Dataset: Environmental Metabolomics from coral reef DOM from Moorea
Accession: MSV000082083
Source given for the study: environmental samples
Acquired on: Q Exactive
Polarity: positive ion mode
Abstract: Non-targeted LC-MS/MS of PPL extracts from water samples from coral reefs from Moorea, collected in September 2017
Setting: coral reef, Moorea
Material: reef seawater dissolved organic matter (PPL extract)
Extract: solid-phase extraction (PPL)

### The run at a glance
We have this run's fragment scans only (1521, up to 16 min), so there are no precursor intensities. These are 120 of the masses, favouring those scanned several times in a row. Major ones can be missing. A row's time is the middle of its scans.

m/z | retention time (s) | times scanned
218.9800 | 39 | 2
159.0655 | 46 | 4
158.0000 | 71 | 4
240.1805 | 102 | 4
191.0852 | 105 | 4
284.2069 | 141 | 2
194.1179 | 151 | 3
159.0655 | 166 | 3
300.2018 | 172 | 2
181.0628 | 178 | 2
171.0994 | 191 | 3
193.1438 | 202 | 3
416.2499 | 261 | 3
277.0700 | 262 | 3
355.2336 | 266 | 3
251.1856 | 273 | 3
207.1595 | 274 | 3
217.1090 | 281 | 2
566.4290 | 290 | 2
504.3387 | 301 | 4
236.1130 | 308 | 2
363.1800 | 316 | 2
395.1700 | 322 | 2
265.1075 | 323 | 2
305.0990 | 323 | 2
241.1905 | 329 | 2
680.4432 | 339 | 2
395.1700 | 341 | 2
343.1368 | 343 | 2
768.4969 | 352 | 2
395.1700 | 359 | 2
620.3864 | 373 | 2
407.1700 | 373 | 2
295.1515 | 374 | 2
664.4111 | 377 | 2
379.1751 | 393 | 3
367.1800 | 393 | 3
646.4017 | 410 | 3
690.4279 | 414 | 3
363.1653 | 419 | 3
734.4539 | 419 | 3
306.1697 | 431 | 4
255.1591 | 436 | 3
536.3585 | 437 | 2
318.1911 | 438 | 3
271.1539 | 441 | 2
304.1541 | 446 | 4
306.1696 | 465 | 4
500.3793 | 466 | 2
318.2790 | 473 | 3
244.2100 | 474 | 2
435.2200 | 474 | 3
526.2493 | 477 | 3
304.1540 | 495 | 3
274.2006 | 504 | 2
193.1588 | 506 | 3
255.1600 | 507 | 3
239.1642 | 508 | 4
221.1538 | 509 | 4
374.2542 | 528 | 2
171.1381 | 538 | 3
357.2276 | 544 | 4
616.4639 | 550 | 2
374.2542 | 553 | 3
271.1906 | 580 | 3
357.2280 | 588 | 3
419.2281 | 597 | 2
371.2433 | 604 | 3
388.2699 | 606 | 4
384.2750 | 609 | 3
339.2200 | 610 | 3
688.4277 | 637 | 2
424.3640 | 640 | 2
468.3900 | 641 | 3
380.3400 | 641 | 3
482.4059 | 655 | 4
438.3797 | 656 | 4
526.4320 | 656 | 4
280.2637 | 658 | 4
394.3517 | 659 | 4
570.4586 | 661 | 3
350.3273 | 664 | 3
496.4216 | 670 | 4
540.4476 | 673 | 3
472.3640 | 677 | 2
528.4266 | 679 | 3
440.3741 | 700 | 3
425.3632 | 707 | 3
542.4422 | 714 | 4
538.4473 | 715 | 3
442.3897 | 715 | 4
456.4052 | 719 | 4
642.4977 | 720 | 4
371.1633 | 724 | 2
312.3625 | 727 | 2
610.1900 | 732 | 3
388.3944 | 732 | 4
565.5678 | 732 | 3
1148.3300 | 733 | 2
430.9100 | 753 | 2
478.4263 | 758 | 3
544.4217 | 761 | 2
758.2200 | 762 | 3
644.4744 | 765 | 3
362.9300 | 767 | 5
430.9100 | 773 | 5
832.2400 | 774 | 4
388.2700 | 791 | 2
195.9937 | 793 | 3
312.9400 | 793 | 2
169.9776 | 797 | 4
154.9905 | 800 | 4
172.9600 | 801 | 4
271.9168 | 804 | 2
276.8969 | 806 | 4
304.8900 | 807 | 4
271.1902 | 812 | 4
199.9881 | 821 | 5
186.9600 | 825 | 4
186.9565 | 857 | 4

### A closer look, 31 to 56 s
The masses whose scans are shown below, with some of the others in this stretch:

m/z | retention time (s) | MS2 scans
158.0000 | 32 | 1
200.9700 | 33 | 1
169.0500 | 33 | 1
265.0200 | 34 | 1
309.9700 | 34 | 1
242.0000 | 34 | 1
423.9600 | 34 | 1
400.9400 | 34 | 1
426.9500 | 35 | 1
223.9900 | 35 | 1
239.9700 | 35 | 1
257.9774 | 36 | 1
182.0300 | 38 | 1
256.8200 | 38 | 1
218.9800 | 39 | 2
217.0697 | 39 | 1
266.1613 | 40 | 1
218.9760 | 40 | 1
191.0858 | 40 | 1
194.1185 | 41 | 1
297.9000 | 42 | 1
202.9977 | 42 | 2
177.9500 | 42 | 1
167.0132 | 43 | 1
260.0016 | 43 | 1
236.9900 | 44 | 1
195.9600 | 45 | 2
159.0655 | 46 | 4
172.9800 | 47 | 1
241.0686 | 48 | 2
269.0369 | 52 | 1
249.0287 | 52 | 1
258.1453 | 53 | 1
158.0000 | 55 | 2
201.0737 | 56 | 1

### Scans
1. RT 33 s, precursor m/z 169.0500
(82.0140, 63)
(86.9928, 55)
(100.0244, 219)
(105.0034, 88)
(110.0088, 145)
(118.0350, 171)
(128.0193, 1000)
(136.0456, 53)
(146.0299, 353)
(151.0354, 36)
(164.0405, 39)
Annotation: Best ion formula, uncertain: C8H9O4+. Another ion of the same compound would help confirm this. Much of the strong signal is not assigned to this ion.

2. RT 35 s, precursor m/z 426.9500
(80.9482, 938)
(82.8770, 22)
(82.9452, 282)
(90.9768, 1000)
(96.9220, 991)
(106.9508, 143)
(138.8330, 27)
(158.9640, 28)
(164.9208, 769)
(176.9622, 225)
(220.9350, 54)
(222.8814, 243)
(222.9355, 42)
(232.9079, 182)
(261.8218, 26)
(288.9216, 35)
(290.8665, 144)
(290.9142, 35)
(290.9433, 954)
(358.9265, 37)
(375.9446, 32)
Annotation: Reads as inorganic or metal-containing ion. (p = 0.80)

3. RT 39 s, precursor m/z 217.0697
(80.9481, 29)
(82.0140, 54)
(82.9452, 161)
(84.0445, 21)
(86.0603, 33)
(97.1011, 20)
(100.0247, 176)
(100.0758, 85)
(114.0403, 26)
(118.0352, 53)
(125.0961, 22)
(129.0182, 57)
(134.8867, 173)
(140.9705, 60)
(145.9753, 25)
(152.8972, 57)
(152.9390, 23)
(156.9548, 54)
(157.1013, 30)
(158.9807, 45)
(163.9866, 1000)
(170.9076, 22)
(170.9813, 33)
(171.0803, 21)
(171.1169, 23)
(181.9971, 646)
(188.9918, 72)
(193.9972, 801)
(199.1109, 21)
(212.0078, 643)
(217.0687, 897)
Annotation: Reads as inorganic or metal-containing ion. A better scan would help confirm this. (p = 0.68)

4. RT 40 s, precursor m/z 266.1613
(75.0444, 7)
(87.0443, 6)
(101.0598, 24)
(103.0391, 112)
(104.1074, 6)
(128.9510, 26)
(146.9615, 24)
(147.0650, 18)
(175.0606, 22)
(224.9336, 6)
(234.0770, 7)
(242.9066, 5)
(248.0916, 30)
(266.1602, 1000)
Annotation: Best ion formula, uncertain: C12H20N5O2+. Another ion of the same compound would help confirm this.

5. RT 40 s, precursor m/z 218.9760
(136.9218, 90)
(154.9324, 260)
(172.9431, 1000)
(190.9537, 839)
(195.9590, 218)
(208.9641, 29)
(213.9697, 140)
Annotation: Reads as inorganic or metal-containing ion. (p = 0.80)

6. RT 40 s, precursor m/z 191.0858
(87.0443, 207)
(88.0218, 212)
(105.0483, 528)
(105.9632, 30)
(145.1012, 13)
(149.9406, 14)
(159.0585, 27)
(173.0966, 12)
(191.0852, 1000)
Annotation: Ion C7H15N2O2S+, likely [M+H]+ of C7H14N2O2S; structure open. (p = 0.87).
Annotated peaks:
- 87.0443 C4H7O2+
- 88.0218 C3H6NS+
- 105.0483 C3H9N2S+
- 159.0585 C6H11N2OS+
- 191.0852 C7H15N2O2S+ precursor

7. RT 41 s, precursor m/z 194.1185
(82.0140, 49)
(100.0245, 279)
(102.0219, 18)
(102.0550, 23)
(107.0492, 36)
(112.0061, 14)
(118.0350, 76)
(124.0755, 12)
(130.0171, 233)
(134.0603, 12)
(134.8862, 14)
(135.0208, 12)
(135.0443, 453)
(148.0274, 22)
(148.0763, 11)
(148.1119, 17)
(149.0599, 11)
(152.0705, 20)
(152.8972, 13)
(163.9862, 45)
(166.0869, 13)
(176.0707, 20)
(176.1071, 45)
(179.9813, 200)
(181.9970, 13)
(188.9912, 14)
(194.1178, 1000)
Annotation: Best ion formula, uncertain: C11H16NO2+.

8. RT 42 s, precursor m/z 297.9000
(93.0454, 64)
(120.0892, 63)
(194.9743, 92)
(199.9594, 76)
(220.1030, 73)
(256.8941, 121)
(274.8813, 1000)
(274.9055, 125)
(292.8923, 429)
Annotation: Reads as inorganic or metal-containing ion. (p = 0.80)

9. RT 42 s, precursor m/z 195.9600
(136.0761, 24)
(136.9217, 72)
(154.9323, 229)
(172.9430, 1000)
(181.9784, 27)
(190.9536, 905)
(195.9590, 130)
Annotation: Reads as inorganic or metal-containing ion. (p = 0.80)

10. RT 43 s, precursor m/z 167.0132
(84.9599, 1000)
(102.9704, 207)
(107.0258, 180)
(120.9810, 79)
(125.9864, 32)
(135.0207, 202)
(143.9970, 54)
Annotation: Reads as inorganic or metal-containing ion. (p = 0.80)

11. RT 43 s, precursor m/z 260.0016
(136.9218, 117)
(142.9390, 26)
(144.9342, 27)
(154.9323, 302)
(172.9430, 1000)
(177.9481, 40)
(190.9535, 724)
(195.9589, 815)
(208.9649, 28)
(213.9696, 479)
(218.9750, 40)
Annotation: Reads as inorganic or metal-containing ion. (p = 0.80)

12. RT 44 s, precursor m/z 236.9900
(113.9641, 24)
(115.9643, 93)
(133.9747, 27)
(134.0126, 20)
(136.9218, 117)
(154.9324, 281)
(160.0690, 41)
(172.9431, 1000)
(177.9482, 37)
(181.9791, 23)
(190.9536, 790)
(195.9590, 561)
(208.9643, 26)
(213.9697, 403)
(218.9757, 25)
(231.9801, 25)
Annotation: Reads as inorganic or metal-containing ion. (p = 0.80)

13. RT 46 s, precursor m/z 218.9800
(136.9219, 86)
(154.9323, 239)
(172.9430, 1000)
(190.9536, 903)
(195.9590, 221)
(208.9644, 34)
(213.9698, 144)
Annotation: Reads as inorganic or metal-containing ion. (p = 0.80)

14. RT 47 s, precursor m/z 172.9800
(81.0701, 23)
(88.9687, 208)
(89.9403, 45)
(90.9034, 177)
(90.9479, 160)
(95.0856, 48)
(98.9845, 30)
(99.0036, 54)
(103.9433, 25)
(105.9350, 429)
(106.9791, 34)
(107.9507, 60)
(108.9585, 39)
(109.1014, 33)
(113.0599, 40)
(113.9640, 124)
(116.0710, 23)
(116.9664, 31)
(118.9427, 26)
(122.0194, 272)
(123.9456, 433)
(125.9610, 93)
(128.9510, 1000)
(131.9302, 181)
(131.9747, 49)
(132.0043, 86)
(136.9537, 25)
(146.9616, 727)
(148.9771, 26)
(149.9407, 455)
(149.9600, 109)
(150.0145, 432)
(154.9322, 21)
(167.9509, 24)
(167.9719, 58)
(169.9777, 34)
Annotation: Reads as inorganic or metal-containing ion. (p = 0.80)

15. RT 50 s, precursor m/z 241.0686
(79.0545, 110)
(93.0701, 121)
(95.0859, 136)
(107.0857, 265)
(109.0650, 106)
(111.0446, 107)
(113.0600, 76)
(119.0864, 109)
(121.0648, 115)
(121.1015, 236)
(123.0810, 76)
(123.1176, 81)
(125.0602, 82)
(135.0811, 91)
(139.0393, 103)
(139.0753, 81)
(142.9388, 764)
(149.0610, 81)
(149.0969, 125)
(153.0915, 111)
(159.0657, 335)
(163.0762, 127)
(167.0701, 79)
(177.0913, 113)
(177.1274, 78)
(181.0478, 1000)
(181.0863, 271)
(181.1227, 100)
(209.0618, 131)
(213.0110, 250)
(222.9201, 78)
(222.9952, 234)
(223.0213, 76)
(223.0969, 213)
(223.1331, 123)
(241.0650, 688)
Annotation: Neutral losses: C2H4O2 to 181.0478. By mass alone: 125.0602 C7H9O2+, 113.0600 C6H9O2+, 111.0446 C6H7O2+, 109.0650 C7H9O+, 79.0545 C6H7+.

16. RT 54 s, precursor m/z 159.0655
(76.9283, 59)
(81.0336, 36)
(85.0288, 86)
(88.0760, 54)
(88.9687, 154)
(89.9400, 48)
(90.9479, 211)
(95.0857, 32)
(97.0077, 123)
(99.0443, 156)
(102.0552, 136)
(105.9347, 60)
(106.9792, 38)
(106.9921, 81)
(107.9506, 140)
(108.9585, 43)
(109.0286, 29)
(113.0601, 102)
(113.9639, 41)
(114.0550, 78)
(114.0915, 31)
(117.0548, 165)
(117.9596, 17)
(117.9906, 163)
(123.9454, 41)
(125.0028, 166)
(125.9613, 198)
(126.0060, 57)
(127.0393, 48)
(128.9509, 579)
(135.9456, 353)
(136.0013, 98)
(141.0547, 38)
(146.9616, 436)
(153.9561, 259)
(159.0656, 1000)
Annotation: Reads as inorganic or metal-containing ion. May be an in-source fragment. (p = 0.80)

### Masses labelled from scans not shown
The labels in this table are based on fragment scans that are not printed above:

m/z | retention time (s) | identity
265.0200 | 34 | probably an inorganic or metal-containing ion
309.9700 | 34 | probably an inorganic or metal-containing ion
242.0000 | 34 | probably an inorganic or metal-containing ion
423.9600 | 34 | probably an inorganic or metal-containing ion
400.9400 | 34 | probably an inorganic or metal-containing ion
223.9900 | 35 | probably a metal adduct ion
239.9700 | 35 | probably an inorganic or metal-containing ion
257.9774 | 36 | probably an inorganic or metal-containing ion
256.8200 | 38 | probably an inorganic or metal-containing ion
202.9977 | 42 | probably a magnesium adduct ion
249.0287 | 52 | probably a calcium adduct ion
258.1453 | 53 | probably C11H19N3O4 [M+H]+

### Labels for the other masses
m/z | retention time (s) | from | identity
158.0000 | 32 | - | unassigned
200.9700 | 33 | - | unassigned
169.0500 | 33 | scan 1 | tentatively C8H9O4+ (the spectrum may be mixed)
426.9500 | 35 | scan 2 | probably an inorganic or metal-containing ion
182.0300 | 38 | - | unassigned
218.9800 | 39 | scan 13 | probably an inorganic or metal-containing ion
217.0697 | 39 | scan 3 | probably an inorganic or metal-containing ion
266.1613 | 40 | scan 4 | tentatively C12H20N5O2+
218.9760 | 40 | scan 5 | probably an inorganic or metal-containing ion
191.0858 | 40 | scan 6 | probably C7H14N2O2S [M+H]+
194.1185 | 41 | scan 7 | tentatively C11H16NO2+
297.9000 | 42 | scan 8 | probably an inorganic or metal-containing ion
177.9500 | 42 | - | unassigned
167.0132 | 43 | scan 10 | probably an inorganic or metal-containing ion
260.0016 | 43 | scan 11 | probably an inorganic or metal-containing ion
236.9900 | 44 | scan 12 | probably an inorganic or metal-containing ion
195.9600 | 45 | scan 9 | probably an inorganic or metal-containing ion
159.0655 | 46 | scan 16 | probably an inorganic or metal-containing ion
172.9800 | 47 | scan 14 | probably an inorganic or metal-containing ion
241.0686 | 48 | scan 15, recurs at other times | unassigned (perhaps background, or a peak's tail)
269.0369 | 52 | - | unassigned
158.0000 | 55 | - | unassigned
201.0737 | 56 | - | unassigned